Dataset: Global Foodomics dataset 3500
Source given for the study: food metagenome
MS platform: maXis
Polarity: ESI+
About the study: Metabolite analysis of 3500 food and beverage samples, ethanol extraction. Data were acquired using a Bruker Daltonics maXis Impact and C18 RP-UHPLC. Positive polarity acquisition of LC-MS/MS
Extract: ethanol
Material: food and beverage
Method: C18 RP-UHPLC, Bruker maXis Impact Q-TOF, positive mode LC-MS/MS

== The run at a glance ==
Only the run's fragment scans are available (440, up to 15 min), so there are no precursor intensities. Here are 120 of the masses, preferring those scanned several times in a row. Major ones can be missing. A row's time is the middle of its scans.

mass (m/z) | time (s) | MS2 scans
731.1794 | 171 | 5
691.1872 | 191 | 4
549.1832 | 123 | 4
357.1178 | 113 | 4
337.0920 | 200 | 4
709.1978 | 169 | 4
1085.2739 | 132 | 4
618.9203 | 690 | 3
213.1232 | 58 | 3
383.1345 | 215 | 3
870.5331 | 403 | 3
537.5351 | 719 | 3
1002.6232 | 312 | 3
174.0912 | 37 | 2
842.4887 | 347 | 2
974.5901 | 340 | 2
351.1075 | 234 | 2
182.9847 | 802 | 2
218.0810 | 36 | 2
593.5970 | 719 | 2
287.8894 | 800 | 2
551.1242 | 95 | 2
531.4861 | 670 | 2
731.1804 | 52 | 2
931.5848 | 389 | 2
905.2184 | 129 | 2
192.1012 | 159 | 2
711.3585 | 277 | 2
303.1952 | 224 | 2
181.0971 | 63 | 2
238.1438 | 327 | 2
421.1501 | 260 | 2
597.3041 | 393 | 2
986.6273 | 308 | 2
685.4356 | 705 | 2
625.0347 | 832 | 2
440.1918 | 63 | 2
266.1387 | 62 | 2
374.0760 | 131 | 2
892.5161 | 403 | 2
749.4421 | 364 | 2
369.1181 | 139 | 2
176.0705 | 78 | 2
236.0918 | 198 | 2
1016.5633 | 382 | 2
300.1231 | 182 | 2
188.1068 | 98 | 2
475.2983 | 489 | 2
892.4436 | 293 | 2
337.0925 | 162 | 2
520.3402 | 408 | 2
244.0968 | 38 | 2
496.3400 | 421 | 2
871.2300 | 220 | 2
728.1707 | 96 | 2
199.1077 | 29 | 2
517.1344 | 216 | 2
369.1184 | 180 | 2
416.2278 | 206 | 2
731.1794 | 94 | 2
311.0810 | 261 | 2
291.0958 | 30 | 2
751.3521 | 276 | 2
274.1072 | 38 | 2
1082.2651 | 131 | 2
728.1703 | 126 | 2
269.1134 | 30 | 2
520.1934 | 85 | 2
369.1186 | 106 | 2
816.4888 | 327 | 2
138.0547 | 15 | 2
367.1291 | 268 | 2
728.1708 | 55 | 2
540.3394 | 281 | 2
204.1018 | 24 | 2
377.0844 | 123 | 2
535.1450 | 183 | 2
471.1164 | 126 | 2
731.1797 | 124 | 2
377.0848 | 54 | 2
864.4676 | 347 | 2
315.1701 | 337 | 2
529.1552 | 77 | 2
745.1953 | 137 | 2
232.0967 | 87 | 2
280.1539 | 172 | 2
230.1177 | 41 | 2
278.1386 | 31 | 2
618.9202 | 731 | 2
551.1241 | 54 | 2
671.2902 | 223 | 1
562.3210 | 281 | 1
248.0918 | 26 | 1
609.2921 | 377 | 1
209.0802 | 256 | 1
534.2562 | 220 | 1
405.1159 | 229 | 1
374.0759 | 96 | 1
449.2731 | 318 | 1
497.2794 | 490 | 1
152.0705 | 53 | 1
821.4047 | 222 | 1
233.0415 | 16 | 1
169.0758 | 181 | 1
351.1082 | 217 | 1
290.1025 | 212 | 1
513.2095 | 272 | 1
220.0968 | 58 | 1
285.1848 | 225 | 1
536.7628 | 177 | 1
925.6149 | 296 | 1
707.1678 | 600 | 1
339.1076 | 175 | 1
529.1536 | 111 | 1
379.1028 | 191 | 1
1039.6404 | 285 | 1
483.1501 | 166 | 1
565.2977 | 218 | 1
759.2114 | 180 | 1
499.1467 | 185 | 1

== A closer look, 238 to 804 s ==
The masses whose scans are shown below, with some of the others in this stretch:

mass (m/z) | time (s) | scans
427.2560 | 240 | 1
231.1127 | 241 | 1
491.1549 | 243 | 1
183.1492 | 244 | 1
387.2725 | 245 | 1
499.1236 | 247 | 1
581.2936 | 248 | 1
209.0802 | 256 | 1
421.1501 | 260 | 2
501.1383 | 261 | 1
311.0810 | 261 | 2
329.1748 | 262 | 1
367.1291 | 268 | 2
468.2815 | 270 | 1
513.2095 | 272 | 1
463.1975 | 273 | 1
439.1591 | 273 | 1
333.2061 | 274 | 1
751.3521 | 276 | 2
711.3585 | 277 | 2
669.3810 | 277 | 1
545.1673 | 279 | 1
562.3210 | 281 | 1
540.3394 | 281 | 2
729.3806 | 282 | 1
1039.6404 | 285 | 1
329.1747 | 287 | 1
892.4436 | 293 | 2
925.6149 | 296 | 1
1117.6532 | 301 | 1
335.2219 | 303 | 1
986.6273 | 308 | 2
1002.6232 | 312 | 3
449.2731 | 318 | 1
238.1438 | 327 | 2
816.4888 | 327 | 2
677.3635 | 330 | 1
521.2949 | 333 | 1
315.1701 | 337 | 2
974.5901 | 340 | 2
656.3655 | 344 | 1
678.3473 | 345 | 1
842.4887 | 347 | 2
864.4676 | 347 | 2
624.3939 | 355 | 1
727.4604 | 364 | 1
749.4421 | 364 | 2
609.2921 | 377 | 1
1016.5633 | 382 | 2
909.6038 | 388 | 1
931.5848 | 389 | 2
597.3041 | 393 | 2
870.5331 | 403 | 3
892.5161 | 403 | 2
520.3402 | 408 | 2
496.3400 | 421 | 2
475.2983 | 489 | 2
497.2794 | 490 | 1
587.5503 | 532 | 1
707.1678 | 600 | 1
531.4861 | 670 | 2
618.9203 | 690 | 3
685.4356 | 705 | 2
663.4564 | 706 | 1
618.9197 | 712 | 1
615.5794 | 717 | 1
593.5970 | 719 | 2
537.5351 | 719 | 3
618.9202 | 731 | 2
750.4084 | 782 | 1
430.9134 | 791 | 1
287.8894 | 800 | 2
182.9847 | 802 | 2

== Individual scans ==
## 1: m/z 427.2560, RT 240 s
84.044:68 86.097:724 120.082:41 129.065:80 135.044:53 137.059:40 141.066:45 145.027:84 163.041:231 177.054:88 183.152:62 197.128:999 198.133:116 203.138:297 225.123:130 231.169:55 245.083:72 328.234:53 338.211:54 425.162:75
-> Ion C20H35N4O6+, likely [M+H]+ of C20H34N4O6; structure open. Confidence 0.81.
Peak formulas, by exact mass: m/z 225.123 C11H17N2O3+; m/z 203.138 C9H19N2O3+; m/z 197.128 C10H17N2O2+; m/z 177.054 C10H9O3+; m/z 141.066 C6H9N2O2+; m/z 137.059 C8H9O2+; m/z 135.044 C8H7O2+; m/z 86.097 C5H12N+; m/z 84.044 C4H6NO+
Possible structures for C20H34N4O6 [M+H]+ (probability): CC(C)CC(NC(=O)C(CC(C)C)NC(=O)C1CCC(=O)N1)C(=O)NC(C)C(=O)O (in silico) (7%); CCC(C)C(NC(=O)C1CCC(=O)N1)C(=O)NC(C(=O)NC(C)C(=O)O)C(C)CC (in silico) (5%); CCC(C)C(NC(=O)C1CCC(=O)N1)C(=O)NC(CC(C)C)C(=O)NC(C)C(=O)O (in silico) (3%); something else (85%)

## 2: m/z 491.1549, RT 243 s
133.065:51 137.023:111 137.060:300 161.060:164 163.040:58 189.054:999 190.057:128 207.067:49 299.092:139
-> Ion formula probably C24H27O11+. Confidence 0.58.
Peak formulas, by exact mass: m/z 299.092 C17H15O5+; m/z 189.054 C11H9O3+; m/z 161.060 C10H9O2+; m/z 137.060 C8H9O2+; m/z 137.023 C7H5O3+; m/z 133.065 C9H9O+

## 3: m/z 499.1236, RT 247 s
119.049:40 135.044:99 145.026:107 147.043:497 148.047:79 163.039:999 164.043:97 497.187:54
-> Ion formula C25H23O11+; adduct and structure open. This scan alone may not settle the call. Confidence 0.95.
Peak formulas, by exact mass: m/z 147.043 C9H7O2+; m/z 135.044 C8H7O2+; m/z 119.049 C8H7O+

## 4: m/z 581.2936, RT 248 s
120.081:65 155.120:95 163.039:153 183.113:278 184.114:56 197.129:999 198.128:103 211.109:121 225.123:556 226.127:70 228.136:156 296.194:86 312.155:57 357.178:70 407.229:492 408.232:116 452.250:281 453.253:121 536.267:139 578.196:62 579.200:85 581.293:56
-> Ion formula probably C26H41N6O9+. Confidence 0.69.
Peak formulas, by exact mass: m/z 581.293 precursor; m/z 452.250 C21H34N5O6+; m/z 312.155 C14H22N3O5+; m/z 225.123 C11H17N2O3+; m/z 198.128 C14H16N+; m/z 197.129 C10H17N2O2+; m/z 183.113 C9H15N2O2+; m/z 120.081 C8H10N+

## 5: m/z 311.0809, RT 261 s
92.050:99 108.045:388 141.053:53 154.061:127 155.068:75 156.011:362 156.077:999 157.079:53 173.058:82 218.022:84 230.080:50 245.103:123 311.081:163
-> Likely Sulfadimethoxine, COc1cc(NS(=O)(=O)c2ccc(N)cc2)nc(OC)n1 (C12H14N4O4S, [M+H]+). Confidence 0.79. Likely class: Benzene and substituted derivatives.
Peak formulas, by exact mass: m/z 311.081 precursor; m/z 245.103 C12H13N4O2+; m/z 218.022 C6H8N3O4S+; m/z 156.077 C6H10N3O2+; m/z 156.011 C6H6NO2S+; m/z 154.061 C6H8N3O2+; m/z 108.045 C6H6NO+; m/z 92.050 C6H6N+
Possible structures for C12H14N4O4S [M+H]+ (probability): Sulfadimethoxine, COc1cc(NS(=O)(=O)c2ccc(N)cc2)nc(OC)n1 (79%); sulphamoprine, COc1cc(OC)nc(NS(=O)(=O)c2ccc(N)cc2)n1 (9%); Sulfadoxine, COc1ncnc(NS(=O)(=O)c2ccc(N)cc2)c1OC (5%); something else (7%)

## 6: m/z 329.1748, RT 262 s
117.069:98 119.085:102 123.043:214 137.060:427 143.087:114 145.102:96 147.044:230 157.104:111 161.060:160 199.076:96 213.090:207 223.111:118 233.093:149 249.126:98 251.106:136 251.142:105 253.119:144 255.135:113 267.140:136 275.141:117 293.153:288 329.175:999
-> Neutral losses: 2 H2O to 293.153. Fragments with one fitting formula: 137.060 C8H9O2+, 119.085 C9H11+.

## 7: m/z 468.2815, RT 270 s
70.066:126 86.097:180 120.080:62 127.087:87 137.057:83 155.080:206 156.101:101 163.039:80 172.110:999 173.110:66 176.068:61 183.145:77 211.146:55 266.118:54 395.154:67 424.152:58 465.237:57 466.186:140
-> Ion formula probably C22H38N5O6+. Confidence 0.67.
Peak formulas, by exact mass: m/z 156.101 C8H14NO2+; m/z 155.080 C5H9N5O+•; m/z 127.087 C6H11N2O+; m/z 120.080 C8H10N+; m/z 70.066 C4H8N+

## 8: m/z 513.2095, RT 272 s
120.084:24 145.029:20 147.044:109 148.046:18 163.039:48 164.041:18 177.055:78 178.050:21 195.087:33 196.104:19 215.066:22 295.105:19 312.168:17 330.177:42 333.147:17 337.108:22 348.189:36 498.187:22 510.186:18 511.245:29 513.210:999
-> Ion formula probably C26H34NaO9+. This scan alone may not settle the call.

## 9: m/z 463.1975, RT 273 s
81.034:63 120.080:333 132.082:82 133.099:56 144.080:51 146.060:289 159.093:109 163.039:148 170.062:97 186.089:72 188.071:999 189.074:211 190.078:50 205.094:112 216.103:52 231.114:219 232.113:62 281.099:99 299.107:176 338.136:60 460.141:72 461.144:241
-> Ion C25H27N4O5+, likely [M+H]+ of C25H26N4O5; structure open. Confidence 0.87. Likely class: Carboxylic acids and derivatives.
Peak formulas, by exact mass: m/z 299.107 C21H15O2+; m/z 232.113 C17H14N+; m/z 205.094 C6H13N4O4+; m/z 188.071 C11H10NO2+; m/z 146.060 C9H8NO+; m/z 144.080 C10H10N+; m/z 120.080 C8H10N+; m/z 81.034 C5H5O+
Possible structures for C25H26N4O5 [M+H]+ (probability): O=C1CCC(C(=O)NC(Cc2ccccc2)C(=O)NC(Cc2c[nH]c3ccccc23)C(=O)O)N1 (in silico) (18%); O=C(CCC1NC(=O)C(Cc2ccccc2)NC1=O)NC(Cc1c[nH]c2ccccc12)C(=O)O (10%); something else (72%)

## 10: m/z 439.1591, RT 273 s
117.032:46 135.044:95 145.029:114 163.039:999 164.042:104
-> Ion C21H27O10+, likely [M+H]+ of C21H26O10; structure open. Confidence 0.78.
Peak formulas, by exact mass: m/z 145.029 C9H5O2+; m/z 135.044 C8H7O2+

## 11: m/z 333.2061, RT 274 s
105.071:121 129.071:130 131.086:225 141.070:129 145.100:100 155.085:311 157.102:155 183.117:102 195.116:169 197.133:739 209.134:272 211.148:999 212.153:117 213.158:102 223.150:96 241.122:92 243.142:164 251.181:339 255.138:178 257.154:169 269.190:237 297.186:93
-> Ion C20H29O4+, likely [M+H]+ of C20H28O4; structure open. Confidence 0.78.
Peak formulas, by exact mass: m/z 297.186 C20H25O2+; m/z 269.190 C19H25O+; m/z 257.154 C17H21O2+; m/z 255.138 C17H19O2+; m/z 211.148 C16H19+; m/z 197.133 C15H17+; m/z 183.117 C14H15+; m/z 155.085 C12H11+; m/z 141.070 C11H9+; m/z 131.086 C10H11+; m/z 129.071 C10H9+
Possible structures for C20H28O4 [M+H]+ (probability): CC(C)(O)c1ccc2c(c1)C(O)CC1C(C)(C(=O)O)CCCC21C (15%); CC12CCC3C(C(C(=O)O)C=C4CC(O)CCC43C)C1CCC2=O (4%); something else (81%)

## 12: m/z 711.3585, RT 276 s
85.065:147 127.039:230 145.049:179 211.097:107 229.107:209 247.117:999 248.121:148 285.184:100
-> Ion formula probably C36H55O14+. Confidence 0.56.
Peak formulas, by exact mass: m/z 285.184 C19H25O2+; m/z 247.117 C11H19O6+; m/z 229.107 C11H17O5+; m/z 211.097 C11H15O4+; m/z 145.049 C6H9O4+; m/z 127.039 C6H7O3+; m/z 85.065 C5H9O+

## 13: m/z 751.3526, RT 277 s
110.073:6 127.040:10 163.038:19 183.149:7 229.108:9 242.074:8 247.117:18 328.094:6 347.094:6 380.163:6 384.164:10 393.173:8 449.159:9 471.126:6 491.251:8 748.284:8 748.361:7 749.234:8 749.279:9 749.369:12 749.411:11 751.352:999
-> Ion formula probably C36H56NaO15+. This scan alone may not settle the call.

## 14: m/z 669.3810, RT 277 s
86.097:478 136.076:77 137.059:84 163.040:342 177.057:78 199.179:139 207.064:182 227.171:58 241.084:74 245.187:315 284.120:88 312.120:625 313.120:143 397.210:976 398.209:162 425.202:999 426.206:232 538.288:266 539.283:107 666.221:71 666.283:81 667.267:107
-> Ion C31H53N6O10+, likely [M+H]+ of C31H52N6O10; structure open. Confidence 0.77.
Peak formulas, by exact mass: m/z 425.202 C19H29N4O7+; m/z 398.209 C24H30O5+•; m/z 397.210 C20H31NO7+•; m/z 284.120 C7H18N5O7+; m/z 207.064 C11H11O4+; m/z 137.059 C8H9O2+; m/z 136.076 C8H10NO+; m/z 86.097 C5H12N+

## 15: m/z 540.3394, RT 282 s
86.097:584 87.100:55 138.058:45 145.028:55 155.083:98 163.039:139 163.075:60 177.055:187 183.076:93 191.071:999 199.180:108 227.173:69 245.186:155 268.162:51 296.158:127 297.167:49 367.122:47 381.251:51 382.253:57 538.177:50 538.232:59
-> Ion C26H46N5O7+, likely [M+H]+ of C26H45N5O7; structure open. Confidence 0.84. Likely class: Polypeptides. This scan alone may not settle the call.
Peak formulas, by exact mass: m/z 297.167 C11H25N2O7+; m/z 268.162 C8H22N5O5+; m/z 245.186 C12H25N2O3+; m/z 199.180 C11H23N2O+; m/z 191.071 C11H11O3+; m/z 183.076 C8H11N2O3+; m/z 177.055 C10H9O3+; m/z 163.075 C10H11O2+; m/z 145.028 C9H5O2+; m/z 86.097 C5H12N+

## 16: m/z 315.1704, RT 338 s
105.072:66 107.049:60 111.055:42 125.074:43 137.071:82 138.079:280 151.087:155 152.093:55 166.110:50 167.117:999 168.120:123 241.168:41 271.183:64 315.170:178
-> Ion formula probably C18H23N2O3+. Confidence 0.59.
Peak formulas, by exact mass: m/z 315.170 precursor; m/z 167.117 C9H15N2O+; m/z 151.087 C8H11N2O+; m/z 138.079 C7H10N2O+•; m/z 137.071 C7H9N2O+; m/z 111.055 C5H7N2O+; m/z 107.049 C7H7O+

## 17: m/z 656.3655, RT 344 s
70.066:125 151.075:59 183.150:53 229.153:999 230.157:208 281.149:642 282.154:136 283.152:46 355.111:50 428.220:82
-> Ion formula probably C34H50N5O8+. Confidence 0.61.
Peak formulas, by exact mass: m/z 355.111 C27H15O+; m/z 281.149 C14H21N2O4+; m/z 183.150 C10H19N2O+; m/z 151.075 C9H11O2+; m/z 70.066 C4H8N+

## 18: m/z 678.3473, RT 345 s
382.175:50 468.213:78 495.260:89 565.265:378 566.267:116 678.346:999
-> Ion formula probably C34H49N5NaO8+. Confidence 0.60.

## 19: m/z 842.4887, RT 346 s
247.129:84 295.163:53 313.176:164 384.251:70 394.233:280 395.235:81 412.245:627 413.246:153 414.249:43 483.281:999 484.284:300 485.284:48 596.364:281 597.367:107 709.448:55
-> Ion formula probably C39H68N7O13+. Confidence 0.67.
Peak formulas, by exact mass: m/z 384.251 C20H30N7O+; m/z 247.129 C10H19N2O5+

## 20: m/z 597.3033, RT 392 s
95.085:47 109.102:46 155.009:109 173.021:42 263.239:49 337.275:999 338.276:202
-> A weak lead: LPI 18:2, C27H49O12P, [M+H]+. Confidence 0.67.
Peak formulas, by exact mass: m/z 337.275 C21H37O3+; m/z 173.021 C3H10O6P+; m/z 109.102 C8H13+; m/z 95.085 C7H11+

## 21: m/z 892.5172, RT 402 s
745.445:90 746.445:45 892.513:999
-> Ion formula probably C45H71N7NaO10+. This scan alone may not settle the call. Confidence 0.78.

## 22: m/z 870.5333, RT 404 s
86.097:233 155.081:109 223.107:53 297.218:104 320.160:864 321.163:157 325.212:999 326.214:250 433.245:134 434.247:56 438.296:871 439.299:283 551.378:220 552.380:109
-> Ion formula probably C45H72N7O10+. Confidence 0.64.
Peak formulas, by exact mass: m/z 325.212 C17H29N2O4+; m/z 320.160 C16H22N3O4+; m/z 297.218 C16H29N2O3+; m/z 223.107 C11H15N2O3+; m/z 155.081 C7H11N2O2+; m/z 86.097 C5H12N+

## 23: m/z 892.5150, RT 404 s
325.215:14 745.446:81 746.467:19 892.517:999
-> Ion formula probably C45H71N7NaO10+. This scan alone may not settle the call. Confidence 0.78.
Peak formulas, by exact mass: m/z 892.517 precursor; m/z 325.215 C22H29O2+

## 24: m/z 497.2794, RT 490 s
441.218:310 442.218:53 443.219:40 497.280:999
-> Ion formula probably C32H37N2O3+. This scan alone may not settle the call. Confidence 0.75.
Peak formulas, by exact mass: m/z 497.280 precursor; m/z 441.218 C28H29N2O3+

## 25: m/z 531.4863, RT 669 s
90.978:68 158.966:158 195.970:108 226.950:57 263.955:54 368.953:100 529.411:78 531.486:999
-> Ion formula C32H64N2NaO2+; adduct and structure open. This ion alone may not settle the call.

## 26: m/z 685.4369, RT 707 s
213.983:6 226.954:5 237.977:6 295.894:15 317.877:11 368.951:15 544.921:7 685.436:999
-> Ion formula C42H63NaO4P+; adduct and structure open. This ion alone may not settle the call.

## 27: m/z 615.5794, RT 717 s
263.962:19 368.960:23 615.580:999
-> Ion formula probably C38H76N2NaO2+. This scan alone may not settle the call.

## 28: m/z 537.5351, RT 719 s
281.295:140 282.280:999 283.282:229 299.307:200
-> [M+H]+ of C34H68N2O2; a weak lead is N-[2-(hexadecanoylamino)ethyl]hexadecanamide, CCCCCCCCCCCCCCCC(=O)NCCNC(=O)CCCCCCCCCCCCCCC or something close to it. Confidence 0.68. Likely class: Fatty Acyls.
Peak formulas, by exact mass: m/z 282.280 C18H36NO+; m/z 281.295 C18H37N2+

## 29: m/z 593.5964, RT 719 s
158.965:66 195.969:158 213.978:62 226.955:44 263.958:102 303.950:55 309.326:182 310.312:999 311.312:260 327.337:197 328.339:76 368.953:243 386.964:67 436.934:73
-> Ion formula probably C38H77N2O2+. This scan alone may not settle the call.

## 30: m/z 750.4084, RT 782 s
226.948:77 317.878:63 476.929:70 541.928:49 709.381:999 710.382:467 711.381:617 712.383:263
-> Tentative formulas, best first: C34H67NNaO11P2+ 0.11.

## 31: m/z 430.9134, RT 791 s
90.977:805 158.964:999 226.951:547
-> Likely salt cluster ion. Confidence 0.84.

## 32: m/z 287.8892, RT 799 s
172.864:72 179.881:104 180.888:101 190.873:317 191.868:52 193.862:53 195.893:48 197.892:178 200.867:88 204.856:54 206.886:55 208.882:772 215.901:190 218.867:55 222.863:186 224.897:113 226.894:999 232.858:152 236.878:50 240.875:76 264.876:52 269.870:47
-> Likely inorganic or metal-containing ion. Confidence 0.80.

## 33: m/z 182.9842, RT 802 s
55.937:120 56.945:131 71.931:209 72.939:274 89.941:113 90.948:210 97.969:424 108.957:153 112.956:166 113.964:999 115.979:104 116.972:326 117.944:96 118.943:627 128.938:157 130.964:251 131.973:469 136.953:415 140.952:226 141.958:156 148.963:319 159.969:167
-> Likely inorganic or metal-containing ion. Confidence 0.80.

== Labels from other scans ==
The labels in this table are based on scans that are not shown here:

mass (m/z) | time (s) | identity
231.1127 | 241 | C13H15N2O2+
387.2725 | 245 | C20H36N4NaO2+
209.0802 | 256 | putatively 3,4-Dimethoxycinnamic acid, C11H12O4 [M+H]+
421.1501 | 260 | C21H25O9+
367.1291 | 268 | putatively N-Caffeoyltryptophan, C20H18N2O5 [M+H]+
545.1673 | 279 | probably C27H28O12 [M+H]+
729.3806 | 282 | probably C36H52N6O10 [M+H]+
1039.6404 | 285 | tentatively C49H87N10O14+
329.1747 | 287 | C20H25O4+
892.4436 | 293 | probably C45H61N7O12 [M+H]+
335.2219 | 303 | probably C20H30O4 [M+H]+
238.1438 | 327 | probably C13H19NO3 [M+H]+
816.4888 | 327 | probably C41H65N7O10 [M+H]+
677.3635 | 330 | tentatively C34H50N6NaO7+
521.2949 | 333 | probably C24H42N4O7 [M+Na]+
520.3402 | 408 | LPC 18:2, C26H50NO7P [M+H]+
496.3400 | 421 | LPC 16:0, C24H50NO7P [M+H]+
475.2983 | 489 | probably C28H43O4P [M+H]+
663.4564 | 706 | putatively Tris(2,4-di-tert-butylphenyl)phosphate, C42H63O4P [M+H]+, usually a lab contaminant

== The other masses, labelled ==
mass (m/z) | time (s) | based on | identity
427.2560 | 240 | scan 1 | probably C20H34N4O6 [M+H]+
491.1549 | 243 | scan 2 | tentatively C24H27O11+
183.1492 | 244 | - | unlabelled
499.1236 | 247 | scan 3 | probably C25H23O11+
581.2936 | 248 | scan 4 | tentatively C26H41N6O9+
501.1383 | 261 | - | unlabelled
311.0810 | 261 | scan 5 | likely Sulfadimethoxine, C12H14N4O4S [M+H]+, often an added standard
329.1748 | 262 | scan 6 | unlabelled
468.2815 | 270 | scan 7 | tentatively C22H38N5O6+
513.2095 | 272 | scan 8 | tentatively C26H34NaO9+
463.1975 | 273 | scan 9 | probably C25H26N4O5 [M+H]+
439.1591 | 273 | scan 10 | probably C21H26O10 [M+H]+
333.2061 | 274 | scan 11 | probably C20H28O4 [M+H]+
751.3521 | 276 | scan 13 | tentatively C36H56NaO15+
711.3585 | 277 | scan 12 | tentatively C36H55O14+
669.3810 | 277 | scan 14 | probably C31H52N6O10 [M+H]+
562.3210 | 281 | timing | probably [M+Na]+ of the molecule that gives 540.3394 (C26H45N5O7)
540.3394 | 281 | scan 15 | probably C26H45N5O7 [M+H]+
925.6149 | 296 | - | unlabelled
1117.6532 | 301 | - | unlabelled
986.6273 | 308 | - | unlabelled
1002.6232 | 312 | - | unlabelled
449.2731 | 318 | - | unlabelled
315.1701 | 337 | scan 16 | tentatively C18H23N2O3+
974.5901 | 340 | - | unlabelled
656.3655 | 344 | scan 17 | tentatively C34H50N5O8+
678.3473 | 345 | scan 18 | tentatively C34H49N5NaO8+
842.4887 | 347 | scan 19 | tentatively C39H68N7O13+
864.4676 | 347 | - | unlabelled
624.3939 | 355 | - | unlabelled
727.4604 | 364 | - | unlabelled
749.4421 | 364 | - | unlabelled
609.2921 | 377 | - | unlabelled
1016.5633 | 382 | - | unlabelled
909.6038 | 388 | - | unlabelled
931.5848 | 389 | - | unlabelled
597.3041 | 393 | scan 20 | tentatively LPI 18:2, C27H49O12P [M+H]+
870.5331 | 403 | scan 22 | tentatively C45H72N7O10+
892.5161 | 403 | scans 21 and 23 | tentatively C45H71N7NaO10+
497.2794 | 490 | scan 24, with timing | tentatively C32H37N2O3+, though it may just be [M+Na]+ of the molecule that gives 475.2983 (C28H43O4P)
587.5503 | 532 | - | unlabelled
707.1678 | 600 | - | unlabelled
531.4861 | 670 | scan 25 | probably C32H64N2NaO2+
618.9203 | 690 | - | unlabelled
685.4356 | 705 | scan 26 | probably C42H63NaO4P+
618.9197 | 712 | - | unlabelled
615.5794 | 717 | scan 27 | tentatively C38H76N2NaO2+
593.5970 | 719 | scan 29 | tentatively C38H77N2O2+
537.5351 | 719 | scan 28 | tentatively N-[2-(hexadecanoylamino)ethyl]hexadecanamide or an isomer, C34H68N2O2 [M+H]+, usually a lab contaminant
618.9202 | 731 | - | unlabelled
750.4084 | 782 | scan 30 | unlabelled
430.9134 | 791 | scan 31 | probably a salt cluster ion
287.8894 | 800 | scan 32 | probably an inorganic or metal-containing ion
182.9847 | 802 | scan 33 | probably an inorganic or metal-containing ion

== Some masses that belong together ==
- At 281 s, 2 masses probably come from one molecule, C26H45N5O7: 540.3394 [M+H]+ and 562.3210 [M+Na]+.